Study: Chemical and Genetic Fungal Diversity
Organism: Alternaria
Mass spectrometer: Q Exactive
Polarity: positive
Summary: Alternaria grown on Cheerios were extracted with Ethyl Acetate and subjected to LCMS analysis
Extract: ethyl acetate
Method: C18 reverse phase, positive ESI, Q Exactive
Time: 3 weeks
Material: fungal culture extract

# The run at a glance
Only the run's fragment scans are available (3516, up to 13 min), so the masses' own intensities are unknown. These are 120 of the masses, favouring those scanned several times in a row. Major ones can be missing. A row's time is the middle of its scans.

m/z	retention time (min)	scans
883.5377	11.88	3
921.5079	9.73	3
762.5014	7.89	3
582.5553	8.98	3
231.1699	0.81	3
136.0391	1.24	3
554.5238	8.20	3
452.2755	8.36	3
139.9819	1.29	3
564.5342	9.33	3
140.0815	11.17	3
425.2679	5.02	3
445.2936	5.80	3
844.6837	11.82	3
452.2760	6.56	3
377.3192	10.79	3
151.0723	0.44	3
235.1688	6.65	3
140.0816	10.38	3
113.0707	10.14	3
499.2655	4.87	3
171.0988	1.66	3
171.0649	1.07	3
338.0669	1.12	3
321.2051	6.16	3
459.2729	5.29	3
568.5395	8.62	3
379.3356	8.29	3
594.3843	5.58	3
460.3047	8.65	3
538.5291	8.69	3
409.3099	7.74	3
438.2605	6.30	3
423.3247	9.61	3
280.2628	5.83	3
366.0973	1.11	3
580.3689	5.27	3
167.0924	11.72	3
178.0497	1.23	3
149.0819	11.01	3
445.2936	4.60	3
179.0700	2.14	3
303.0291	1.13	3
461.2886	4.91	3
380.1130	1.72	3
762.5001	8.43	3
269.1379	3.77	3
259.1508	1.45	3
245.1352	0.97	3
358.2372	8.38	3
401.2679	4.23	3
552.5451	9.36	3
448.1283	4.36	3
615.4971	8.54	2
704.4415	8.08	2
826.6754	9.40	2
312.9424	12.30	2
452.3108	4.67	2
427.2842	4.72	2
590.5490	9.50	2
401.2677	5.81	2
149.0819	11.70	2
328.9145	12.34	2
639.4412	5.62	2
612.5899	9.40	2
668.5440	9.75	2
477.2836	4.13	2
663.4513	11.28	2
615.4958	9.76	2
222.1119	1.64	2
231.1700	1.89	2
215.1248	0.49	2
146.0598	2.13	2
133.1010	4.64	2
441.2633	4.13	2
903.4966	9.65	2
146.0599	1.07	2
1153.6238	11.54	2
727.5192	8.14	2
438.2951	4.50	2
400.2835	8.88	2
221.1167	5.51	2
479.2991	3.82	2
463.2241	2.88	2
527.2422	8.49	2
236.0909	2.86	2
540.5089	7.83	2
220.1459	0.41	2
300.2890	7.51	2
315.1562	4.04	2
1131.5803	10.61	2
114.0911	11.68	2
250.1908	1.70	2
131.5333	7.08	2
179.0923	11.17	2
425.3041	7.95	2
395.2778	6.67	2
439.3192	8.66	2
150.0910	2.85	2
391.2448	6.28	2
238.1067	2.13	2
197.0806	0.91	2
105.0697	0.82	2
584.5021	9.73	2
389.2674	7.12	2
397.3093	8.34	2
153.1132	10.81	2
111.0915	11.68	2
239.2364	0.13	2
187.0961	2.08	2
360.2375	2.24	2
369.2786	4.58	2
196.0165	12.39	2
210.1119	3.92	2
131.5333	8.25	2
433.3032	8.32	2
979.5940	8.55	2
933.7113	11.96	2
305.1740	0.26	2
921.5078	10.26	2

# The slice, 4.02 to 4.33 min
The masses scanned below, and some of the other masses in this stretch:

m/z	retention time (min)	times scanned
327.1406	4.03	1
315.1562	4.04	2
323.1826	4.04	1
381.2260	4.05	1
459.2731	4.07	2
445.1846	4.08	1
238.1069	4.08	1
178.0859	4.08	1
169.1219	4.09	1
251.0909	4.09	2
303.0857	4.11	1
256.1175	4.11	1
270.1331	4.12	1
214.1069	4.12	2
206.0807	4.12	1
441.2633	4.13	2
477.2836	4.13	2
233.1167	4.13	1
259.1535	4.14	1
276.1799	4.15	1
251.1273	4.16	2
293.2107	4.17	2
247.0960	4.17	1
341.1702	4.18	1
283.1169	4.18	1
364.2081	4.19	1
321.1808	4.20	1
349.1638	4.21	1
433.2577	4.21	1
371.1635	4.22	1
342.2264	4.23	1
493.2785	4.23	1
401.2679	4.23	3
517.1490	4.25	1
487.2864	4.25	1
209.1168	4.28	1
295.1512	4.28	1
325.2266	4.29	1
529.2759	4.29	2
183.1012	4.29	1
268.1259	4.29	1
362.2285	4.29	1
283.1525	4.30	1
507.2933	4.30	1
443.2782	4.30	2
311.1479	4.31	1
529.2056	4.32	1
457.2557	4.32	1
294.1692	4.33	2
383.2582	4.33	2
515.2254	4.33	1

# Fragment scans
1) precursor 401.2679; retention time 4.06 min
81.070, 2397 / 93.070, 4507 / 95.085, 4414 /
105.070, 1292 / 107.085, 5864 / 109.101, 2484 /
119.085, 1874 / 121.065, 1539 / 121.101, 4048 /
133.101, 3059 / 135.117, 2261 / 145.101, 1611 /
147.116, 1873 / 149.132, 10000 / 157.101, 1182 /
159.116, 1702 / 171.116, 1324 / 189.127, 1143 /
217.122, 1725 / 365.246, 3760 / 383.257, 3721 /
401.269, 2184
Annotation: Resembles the [M+H-H2O]+ spectrum of terpestacin (CC1=CCC2(C)C(=O)C(O)=C(C(C)CO)C2CC=C(C)C(O)CCC(C)=CCC1, m/z 385.2737); the precursor differs by +O. Ion formula C25H37O4+. The link is tentative.
Fragment ions:
- 81.070 C6H9+
- 93.070 C7H9+
- 95.085 C7H11+
- 105.070 C8H9+
- 107.085 C8H11+
- 109.101 C8H13+
- 119.085 C9H11+
- 121.065 C8H9O+
- 133.101 C10H13+
- 135.117 C10H15+
- 145.101 C11H13+
- 147.116 C11H15+
- 149.132 C11H17+
- 157.101 C12H13+
- 159.116 C12H15+
- 189.127 C13H17O+
- 365.246 C25H33O2+
- 383.257 C25H35O3+
- 401.269 C25H37O4+ (precursor)

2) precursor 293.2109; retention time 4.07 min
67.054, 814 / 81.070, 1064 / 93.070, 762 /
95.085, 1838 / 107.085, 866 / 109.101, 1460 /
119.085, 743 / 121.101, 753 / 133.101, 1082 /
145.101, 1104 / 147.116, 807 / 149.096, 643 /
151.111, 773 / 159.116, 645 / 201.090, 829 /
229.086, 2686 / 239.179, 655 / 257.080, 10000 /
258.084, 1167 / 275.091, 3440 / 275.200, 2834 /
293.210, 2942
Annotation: The ion is C18H29O3+. Much of the strong signal is not assigned to this ion.

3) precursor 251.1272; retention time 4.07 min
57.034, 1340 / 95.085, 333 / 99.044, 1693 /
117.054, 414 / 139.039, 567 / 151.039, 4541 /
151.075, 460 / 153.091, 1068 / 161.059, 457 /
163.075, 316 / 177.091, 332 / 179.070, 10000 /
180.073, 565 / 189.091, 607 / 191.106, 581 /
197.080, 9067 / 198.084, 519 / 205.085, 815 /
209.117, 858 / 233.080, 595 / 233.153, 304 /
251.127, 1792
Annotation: C14H19O4+; most likely C14H18O4 as [M+H]+. No structure assigned. Estimated probability 0.85.
Fragment ions:
- 57.034 C3H5O+
- 99.044 C5H7O2+
- 117.054 C5H9O3+
- 139.039 C7H7O3+
- 151.039 C8H7O3+
- 151.075 C9H11O2+
- 153.091 C9H13O2+
- 161.059 C10H9O2+
- 179.070 C10H11O3+
- 189.091 C12H13O2+
- 191.106 C12H15O2+
- 197.080 C10H13O4+
- 205.085 C12H13O3+
- 209.117 C12H17O3+
- 251.127 C14H19O4+ (precursor)

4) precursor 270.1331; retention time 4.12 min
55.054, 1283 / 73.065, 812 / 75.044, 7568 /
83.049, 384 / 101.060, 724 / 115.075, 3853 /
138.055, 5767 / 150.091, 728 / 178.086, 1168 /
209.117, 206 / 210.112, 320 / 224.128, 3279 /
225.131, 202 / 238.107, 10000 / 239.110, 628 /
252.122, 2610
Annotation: C13H20NO5+; most likely C13H19NO5 as [M+H]+. No structure assigned. Estimated probability 0.89.
Fragment ions:
- 55.054 C4H7+
- 73.065 C4H9O+
- 75.044 C3H7O2+
- 101.060 C5H9O2+
- 115.075 C6H11O2+
- 138.055 C7H8NO2+
- 150.091 C9H12NO+
- 178.086 C10H12NO2+
- 224.128 C12H18NO3+
- 238.107 C12H16NO4+
- 252.122 C13H18NO4+

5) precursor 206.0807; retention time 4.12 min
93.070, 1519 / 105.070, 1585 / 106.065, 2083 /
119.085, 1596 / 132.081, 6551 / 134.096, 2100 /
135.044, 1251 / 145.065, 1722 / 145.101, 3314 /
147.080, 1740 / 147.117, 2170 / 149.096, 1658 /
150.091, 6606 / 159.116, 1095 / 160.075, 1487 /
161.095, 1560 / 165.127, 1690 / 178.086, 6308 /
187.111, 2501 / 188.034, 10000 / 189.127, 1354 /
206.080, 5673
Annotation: The ion is C11H12NO3+. Estimated probability 0.99.
Fragment ions:
- 93.070 C7H9+
- 105.070 C8H9+
- 106.065 C7H8N+
- 119.085 C9H11+
- 132.081 C9H10N+
- 134.096 C9H12N+
- 135.044 C8H7O2+
- 145.065 C10H9O+
- 147.080 C10H11O+
- 150.091 C9H12NO+
- 160.075 C10H10NO+
- 178.086 C10H12NO2+
- 206.080 C11H12NO3+ (precursor)

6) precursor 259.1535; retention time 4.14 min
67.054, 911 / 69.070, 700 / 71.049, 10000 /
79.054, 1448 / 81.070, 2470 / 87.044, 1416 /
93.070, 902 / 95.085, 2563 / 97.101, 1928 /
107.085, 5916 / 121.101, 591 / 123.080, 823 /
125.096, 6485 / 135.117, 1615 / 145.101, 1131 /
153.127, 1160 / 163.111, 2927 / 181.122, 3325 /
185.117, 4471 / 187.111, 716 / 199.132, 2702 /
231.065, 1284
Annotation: C13H23O5+; most likely C13H22O5 as [M+H]+. No structure assigned. Estimated probability 0.79.
Fragment ions:
- 67.054 C5H7+
- 69.070 C5H9+
- 71.049 C4H7O+
- 79.054 C6H7+
- 81.070 C6H9+
- 87.044 C4H7O2+
- 93.070 C7H9+
- 95.085 C7H11+
- 97.101 C7H13+
- 107.085 C8H11+
- 123.080 C8H11O+
- 125.096 C8H13O+
- 135.117 C10H15+
- 145.101 C11H13+
- 153.127 C10H17O+
- 163.111 C11H15O+
- 181.122 C11H17O2+
- 185.117 C10H17O3+
- 187.111 C13H15O+
- 199.132 C11H19O3+

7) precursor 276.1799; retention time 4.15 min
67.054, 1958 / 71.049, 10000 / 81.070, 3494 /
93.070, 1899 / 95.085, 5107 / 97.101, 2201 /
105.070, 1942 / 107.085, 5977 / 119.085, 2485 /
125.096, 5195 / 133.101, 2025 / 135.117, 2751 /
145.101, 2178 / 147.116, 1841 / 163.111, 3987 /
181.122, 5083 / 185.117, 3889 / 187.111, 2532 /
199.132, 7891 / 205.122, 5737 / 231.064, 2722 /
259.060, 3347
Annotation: Appears at about the same time as scan 6, and the two masses fit one molecule, C13H22O5, as [M+H]+ there and [M+NH4]+ here. The ion is then C13H26NO5+.
Fragment ions:
- 67.054 C5H7+
- 71.049 C4H7O+
- 81.070 C6H9+
- 93.070 C7H9+
- 95.085 C7H11+
- 97.101 C7H13+
- 105.070 C8H9+
- 107.085 C8H11+
- 119.085 C9H11+
- 125.096 C8H13O+
- 133.101 C10H13+
- 135.117 C10H15+
- 145.101 C11H13+
- 147.116 C11H15+
- 163.111 C11H15O+
- 181.122 C11H17O2+
- 185.117 C10H17O3+
- 187.111 C13H15O+
- 199.132 C11H19O3+
- 205.122 C13H17O2+

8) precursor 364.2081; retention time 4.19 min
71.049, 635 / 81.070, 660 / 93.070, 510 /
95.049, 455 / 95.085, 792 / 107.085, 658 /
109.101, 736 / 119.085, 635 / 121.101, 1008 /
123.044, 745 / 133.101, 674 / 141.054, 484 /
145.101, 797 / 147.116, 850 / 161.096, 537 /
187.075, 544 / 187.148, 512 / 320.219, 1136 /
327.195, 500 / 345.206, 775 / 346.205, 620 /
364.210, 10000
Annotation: Ion formula probably C18H31NNaO5+. This ion alone may not settle the call. Estimated probability 0.78.
Fragment ions:
- 71.049 C4H7O+
- 81.070 C6H9+
- 93.070 C7H9+
- 95.049 C6H7O+
- 95.085 C7H11+
- 107.085 C8H11+
- 109.101 C8H13+
- 119.085 C9H11+
- 123.044 C7H7O2+
- 133.101 C10H13+
- 141.054 C7H9O3+
- 145.101 C11H13+
- 147.116 C11H15+
- 161.096 C11H13O+
- 187.075 C12H11O2+
- 187.148 C14H19+
- 320.219 C17H31NNaO3+
- 364.210 C18H31NNaO5+ (precursor)

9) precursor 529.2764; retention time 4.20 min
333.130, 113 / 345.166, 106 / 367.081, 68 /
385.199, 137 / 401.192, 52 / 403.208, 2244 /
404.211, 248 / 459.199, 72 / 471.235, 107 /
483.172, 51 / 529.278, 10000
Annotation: C28H42NaO8+; most likely C28H42O8 as [M+Na]+. No structure assigned. Estimated probability 0.72.
Fragment ions:
- 333.130 C16H22NaO6+
- 345.166 C18H26NaO5+
- 403.208 C21H32NaO6+
- 529.278 C28H42NaO8+ (precursor)

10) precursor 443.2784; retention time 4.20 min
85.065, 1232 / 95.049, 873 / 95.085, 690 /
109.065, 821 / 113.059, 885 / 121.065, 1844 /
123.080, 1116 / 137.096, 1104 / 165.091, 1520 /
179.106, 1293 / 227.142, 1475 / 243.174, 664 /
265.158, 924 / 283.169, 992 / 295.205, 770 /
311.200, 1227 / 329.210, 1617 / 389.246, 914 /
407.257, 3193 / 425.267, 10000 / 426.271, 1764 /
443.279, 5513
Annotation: The ion is C27H39O5+. Estimated probability 1.00.
Fragment ions:
- 85.065 C5H9O+
- 95.049 C6H7O+
- 95.085 C7H11+
- 109.065 C7H9O+
- 113.059 C6H9O2+
- 121.065 C8H9O+
- 123.080 C8H11O+
- 137.096 C9H13O+
- 165.091 C10H13O2+
- 179.106 C11H15O2+
- 227.142 C16H19O+
- 243.174 C17H23O+
- 265.158 C19H21O+
- 283.169 C19H23O2+
- 295.205 C21H27O+
- 311.200 C21H27O2+
- 329.210 C21H29O3+
- 389.246 C27H33O2+
- 407.257 C27H35O3+
- 425.267 C27H37O4+
- 443.279 C27H39O5+ (precursor)

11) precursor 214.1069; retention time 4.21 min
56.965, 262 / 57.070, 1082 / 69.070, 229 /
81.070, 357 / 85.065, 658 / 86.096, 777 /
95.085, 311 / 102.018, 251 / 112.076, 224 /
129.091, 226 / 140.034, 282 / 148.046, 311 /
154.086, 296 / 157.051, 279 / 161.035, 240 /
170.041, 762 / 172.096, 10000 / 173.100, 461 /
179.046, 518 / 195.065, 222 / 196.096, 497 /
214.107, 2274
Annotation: The ion is C10H16NO4+. Estimated probability 0.95.
Fragment ions:
- 57.070 C4H9+
- 85.065 C5H9O+
- 86.096 C5H12N+
- 172.096 C8H14NO3+
- 196.096 C10H14NO3+
- 214.107 C10H16NO4+ (precursor)

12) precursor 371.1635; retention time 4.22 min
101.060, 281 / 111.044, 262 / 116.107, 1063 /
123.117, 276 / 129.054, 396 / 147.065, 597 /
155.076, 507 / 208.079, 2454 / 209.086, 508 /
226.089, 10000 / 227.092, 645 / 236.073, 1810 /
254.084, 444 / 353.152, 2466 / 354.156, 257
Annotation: Formula candidates: C17H27N2O5S+ 0.21. Small ions: 147.065 C6H11O4+, 116.107 C6H14NO+.

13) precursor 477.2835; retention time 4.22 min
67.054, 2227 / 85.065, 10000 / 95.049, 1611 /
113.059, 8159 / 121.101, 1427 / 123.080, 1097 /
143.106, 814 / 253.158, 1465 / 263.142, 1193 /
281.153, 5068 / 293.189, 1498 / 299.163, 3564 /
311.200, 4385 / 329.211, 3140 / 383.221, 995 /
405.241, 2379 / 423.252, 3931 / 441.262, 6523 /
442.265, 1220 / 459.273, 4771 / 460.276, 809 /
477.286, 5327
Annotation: C27H41O7+; most likely C27H40O7 as [M+H]+. No structure assigned. Estimated probability 0.80.
Fragment ions:
- 67.054 C5H7+
- 85.065 C5H9O+
- 95.049 C6H7O+
- 113.059 C6H9O2+
- 123.080 C8H11O+
- 143.106 C8H15O2+
- 253.158 C18H21O+
- 299.163 C19H23O3+
- 311.200 C21H27O2+
- 329.211 C21H29O3+
- 383.221 C24H31O4+
- 405.241 C27H33O3+
- 423.252 C27H35O4+
- 441.262 C27H37O5+
- 459.273 C27H39O6+
- 477.286 C27H41O7+ (precursor)

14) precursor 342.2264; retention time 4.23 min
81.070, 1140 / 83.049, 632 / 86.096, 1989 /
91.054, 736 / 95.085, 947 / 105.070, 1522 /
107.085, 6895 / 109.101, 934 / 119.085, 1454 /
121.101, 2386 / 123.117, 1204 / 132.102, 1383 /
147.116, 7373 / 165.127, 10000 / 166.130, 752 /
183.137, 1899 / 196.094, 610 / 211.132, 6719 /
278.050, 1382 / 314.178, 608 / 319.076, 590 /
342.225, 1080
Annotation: C18H32NO5+; most likely C18H31NO5 as [M+H]+. No structure assigned. Estimated probability 0.88.
Fragment ions:
- 81.070 C6H9+
- 83.049 C5H7O+
- 86.096 C5H12N+
- 91.054 C7H7+
- 95.085 C7H11+
- 105.070 C8H9+
- 107.085 C8H11+
- 109.101 C8H13+
- 119.085 C9H11+
- 123.117 C9H15+
- 132.102 C6H14NO2+
- 147.116 C11H15+
- 165.127 C11H17O+
- 183.137 C11H19O2+
- 211.132 C12H19O3+
- 342.225 C18H32NO5+ (precursor)

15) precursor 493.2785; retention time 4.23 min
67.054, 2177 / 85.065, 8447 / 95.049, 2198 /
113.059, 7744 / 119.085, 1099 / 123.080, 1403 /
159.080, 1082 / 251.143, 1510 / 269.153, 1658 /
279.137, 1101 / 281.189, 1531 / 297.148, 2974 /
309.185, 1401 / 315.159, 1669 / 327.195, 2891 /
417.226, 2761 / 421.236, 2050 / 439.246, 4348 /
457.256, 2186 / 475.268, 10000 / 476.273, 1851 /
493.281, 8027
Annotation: C27H41O8+; most likely C27H40O8 as [M+H]+. No structure assigned. Estimated probability 0.86.
Fragment ions:
- 67.054 C5H7+
- 85.065 C5H9O+
- 95.049 C6H7O+
- 113.059 C6H9O2+
- 119.085 C9H11+
- 123.080 C8H11O+
- 159.080 C11H11O+
- 251.143 C18H19O+
- 269.153 C18H21O2+
- 281.189 C20H25O+
- 315.159 C19H23O4+
- 327.195 C21H27O3+
- 417.226 C24H33O6+
- 421.236 C27H33O4+
- 439.246 C27H35O5+
- 457.256 C27H37O6+
- 475.268 C27H39O7+
- 493.281 C27H41O8+ (precursor)

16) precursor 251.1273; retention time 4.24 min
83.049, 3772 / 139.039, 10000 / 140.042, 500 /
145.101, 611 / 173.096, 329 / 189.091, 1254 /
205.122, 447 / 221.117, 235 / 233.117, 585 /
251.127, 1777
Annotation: The ion is C14H19O4+. Estimated probability 1.00. Class: Pyrans.
Fragment ions:
- 83.049 C5H7O+
- 139.039 C7H7O3+
- 145.101 C11H13+
- 189.091 C12H13O2+
- 205.122 C13H17O2+
- 233.117 C14H17O3+
- 251.127 C14H19O4+ (precursor)

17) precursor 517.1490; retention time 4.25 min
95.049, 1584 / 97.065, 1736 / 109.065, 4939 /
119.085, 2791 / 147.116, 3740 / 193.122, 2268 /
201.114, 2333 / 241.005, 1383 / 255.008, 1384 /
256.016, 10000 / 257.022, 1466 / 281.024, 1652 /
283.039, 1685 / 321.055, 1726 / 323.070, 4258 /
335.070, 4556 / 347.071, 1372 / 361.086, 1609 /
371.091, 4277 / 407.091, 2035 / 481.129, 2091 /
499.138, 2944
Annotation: Likely metal adduct ion. Estimated probability 0.52.

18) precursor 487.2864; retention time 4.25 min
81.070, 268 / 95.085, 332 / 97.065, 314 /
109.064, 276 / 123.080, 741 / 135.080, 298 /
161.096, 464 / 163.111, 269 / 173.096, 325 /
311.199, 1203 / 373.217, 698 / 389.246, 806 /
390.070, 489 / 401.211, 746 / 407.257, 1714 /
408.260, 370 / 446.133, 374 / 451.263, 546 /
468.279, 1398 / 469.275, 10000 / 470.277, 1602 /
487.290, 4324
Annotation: Formula candidates: C29H43O4S+ 0.21. Small ions: 123.080 C8H11O+.

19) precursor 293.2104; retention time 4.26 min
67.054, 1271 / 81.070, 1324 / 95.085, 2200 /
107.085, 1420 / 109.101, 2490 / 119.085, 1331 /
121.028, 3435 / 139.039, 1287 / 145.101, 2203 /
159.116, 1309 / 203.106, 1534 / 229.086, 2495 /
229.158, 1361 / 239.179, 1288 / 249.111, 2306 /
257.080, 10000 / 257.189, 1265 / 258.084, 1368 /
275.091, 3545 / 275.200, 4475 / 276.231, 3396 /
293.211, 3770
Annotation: The ion is C18H29O3+. Estimated probability 0.98.
Fragment ions:
- 67.054 C5H7+
- 81.070 C6H9+
- 95.085 C7H11+
- 107.085 C8H11+
- 109.101 C8H13+
- 119.085 C9H11+
- 121.028 C7H5O2+
- 139.039 C7H7O3+
- 145.101 C11H13+
- 159.116 C12H15+
- 229.158 C16H21O+
- 239.179 C18H23+
- 257.189 C18H25O+
- 275.200 C18H27O2+
- 293.211 C18H29O3+ (precursor)

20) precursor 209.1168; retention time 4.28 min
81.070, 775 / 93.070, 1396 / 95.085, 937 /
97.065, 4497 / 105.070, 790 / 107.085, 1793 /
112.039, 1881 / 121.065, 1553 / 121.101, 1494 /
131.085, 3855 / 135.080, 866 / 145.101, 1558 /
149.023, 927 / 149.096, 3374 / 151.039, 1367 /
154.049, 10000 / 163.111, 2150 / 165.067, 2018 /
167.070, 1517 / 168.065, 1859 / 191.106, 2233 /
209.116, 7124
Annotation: The ion is C12H17O3+. Estimated probability 0.98.
Fragment ions:
- 81.070 C6H9+
- 93.070 C7H9+
- 95.085 C7H11+
- 97.065 C6H9O+
- 105.070 C8H9+
- 107.085 C8H11+
- 121.065 C8H9O+
- 131.085 C10H11+
- 135.080 C9H11O+
- 145.101 C11H13+
- 149.096 C10H13O+
- 151.039 C8H7O3+
- 163.111 C11H15O+
- 167.070 C9H11O3+
- 191.106 C12H15O2+
- 209.116 C12H17O3+ (precursor)

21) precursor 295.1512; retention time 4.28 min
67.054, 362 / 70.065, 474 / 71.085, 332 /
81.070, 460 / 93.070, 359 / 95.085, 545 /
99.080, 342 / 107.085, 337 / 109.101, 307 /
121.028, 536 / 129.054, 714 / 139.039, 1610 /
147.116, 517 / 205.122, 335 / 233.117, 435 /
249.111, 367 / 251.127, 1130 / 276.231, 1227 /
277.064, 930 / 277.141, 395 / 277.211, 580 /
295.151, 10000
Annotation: Losses from the precursor: H2O to 277.141. Small ions: 129.054 C6H9O3+, 109.101 C8H13+, 107.085 C8H11+, 99.080 C6H11O+, 95.085 C7H11+, 93.070 C7H9+, 81.070 C6H9+, 71.085 C5H11+, 70.065 C4H8N+, 67.054 C5H7+. Commonly read as 70.065 (proline immonium), though other structures fit.

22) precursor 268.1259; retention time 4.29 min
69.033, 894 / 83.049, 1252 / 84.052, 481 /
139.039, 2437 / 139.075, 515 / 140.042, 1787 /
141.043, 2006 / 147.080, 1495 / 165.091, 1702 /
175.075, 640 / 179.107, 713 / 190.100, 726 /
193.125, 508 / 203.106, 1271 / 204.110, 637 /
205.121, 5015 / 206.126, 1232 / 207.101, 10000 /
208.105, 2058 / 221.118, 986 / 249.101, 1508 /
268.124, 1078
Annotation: Small ions: 83.049 C5H7O+, 69.033 C4H5O+.

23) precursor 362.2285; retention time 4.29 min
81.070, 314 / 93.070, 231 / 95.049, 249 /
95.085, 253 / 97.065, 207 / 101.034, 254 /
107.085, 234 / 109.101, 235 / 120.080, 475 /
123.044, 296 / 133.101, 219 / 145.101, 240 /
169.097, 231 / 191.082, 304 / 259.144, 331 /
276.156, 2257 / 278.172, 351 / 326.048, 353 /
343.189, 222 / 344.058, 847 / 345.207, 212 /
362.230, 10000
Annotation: C19H33NNaO4+; most likely C19H33NO4 as [M+Na]+. No structure assigned. A better scan would help confirm this. Estimated probability 0.81.
Fragment ions:
- 81.070 C6H9+
- 93.070 C7H9+
- 95.049 C6H7O+
- 95.085 C7H11+
- 97.065 C6H9O+
- 107.085 C8H11+
- 109.101 C8H13+
- 120.080 C8H10N+
- 123.044 C7H7O2+
- 133.101 C10H13+
- 145.101 C11H13+
- 276.156 C14H23NNaO3+
- 278.172 C14H25NNaO3+
- 362.230 C19H33NNaO4+ (precursor)

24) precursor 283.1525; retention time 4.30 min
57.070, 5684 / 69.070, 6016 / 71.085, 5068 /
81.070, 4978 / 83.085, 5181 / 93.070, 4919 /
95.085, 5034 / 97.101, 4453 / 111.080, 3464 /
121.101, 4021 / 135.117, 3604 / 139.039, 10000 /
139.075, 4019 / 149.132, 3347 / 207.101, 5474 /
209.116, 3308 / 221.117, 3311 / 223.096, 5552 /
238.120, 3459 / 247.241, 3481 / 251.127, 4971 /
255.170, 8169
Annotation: Losses from the precursor: CH4O to 251.127. Small ions: 149.132 C11H17+, 139.039 C7H7O3+, 135.117 C10H15+, 111.080 C7H11O+, 97.101 C7H13+, 95.085 C7H11+, 93.070 C7H9+, 83.085 C6H11+, 81.070 C6H9+, 71.085 C5H11+, 69.070 C5H9+, 57.070 C4H9+.

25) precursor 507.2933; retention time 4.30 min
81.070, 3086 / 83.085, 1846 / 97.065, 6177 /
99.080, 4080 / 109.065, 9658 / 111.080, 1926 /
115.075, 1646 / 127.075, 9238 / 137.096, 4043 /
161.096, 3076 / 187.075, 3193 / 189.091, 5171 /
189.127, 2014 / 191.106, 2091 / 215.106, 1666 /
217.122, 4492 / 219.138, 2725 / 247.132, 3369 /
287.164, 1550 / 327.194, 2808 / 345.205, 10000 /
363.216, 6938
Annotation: Comes out with scan 9, and together they fit one molecule, C28H42O8, as [M+Na]+ there and [M+H]+ here. The ion is then C28H43O8+.
Fragment ions:
- 81.070 C6H9+
- 83.085 C6H11+
- 97.065 C6H9O+
- 99.080 C6H11O+
- 109.065 C7H9O+
- 111.080 C7H11O+
- 115.075 C6H11O2+
- 127.075 C7H11O2+
- 137.096 C9H13O+
- 161.096 C11H13O+
- 187.075 C12H11O2+
- 189.091 C12H13O2+
- 189.127 C13H17O+
- 191.106 C12H15O2+
- 215.106 C14H15O2+
- 217.122 C14H17O2+
- 219.138 C14H19O2+
- 247.132 C15H19O3+
- 287.164 C18H23O3+
- 327.194 C21H27O3+
- 345.205 C21H29O4+
- 363.216 C21H31O5+

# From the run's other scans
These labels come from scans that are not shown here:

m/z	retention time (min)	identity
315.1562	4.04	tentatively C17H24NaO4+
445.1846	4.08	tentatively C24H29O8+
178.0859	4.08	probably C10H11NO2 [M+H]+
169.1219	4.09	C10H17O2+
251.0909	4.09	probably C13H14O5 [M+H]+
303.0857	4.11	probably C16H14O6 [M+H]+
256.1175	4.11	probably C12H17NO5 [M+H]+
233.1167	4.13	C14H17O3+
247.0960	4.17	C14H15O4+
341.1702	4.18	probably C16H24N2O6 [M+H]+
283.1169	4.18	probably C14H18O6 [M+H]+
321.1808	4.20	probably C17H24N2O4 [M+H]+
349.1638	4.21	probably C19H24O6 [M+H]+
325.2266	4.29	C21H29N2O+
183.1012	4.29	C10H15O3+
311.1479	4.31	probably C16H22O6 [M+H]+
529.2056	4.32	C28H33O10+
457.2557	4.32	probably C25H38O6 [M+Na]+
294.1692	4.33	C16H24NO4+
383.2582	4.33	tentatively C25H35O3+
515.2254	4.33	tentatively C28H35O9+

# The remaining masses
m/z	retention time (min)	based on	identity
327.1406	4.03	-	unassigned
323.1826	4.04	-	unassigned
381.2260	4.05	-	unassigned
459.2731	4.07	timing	probably [M+H-H2O]+ of the molecule that gives 477.2836 (C27H40O7)
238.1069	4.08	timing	probably [M+H-H2O]+ of the molecule that gives 256.1175 (C12H17NO5)
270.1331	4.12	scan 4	probably C13H19NO5 [M+H]+
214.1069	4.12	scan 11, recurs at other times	C10H16NO4+ (perhaps background, or a peak's tail)
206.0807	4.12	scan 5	C11H12NO3+
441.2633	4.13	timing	probably [M+H-2H2O]+ of the molecule that gives 477.2836 (C27H40O7)
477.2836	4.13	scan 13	probably C27H40O7 [M+H]+
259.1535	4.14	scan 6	probably C13H22O5 [M+H]+
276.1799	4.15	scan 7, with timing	probably [M+NH4]+ of the molecule that gives 259.1535 (C13H22O5)
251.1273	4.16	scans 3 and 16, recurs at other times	probably C14H18O4 [M+H]+ (perhaps background, or a peak's tail)
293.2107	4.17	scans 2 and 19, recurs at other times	probably C18H29O3+ (the spectrum may be mixed) (perhaps background, or a peak's tail)
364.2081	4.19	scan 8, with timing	probably [M+Na]+ of the molecule that gives 342.2264 (C18H31NO5)
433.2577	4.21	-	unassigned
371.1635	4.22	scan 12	unassigned
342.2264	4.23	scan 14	probably C18H31NO5 [M+H]+
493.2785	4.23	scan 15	probably C27H40O8 [M+H]+
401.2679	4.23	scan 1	C25H37O4+
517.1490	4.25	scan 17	probably a metal adduct ion
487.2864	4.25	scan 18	unassigned
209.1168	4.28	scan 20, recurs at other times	C12H17O3+ (perhaps background, or a peak's tail)
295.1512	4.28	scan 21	unassigned
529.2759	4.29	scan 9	probably C28H42O8 [M+Na]+
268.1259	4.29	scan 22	unassigned
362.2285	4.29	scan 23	probably C19H33NO4 [M+Na]+
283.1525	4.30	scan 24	unassigned
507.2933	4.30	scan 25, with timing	probably [M+H]+ of the molecule that gives 529.2759 (C28H42O8)
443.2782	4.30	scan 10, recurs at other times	C27H39O5+ (perhaps background, or a peak's tail)

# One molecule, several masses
- At 4.11 min, 2 masses probably come from one molecule, C12H17NO5: 256.1175 [M+H]+ and 238.1069 [M+H-H2O]+.
- At 4.13 min, 3 masses probably come from one molecule, C27H40O7: 477.2836 [M+H]+, 459.2731 [M+H-H2O]+ and 441.2633 [M+H-2H2O]+.
- At 4.14 min, 2 masses probably come from one molecule, C13H22O5: 259.1535 [M+H]+ and 276.1799 [M+NH4]+.
- At 4.23 min, 2 masses probably come from one molecule, C18H31NO5: 342.2264 [M+H]+ and 364.2081 [M+Na]+.
- At 4.29 min, 2 masses probably come from one molecule, C28H42O8: 529.2759 [M+Na]+ and 507.2933 [M+H]+.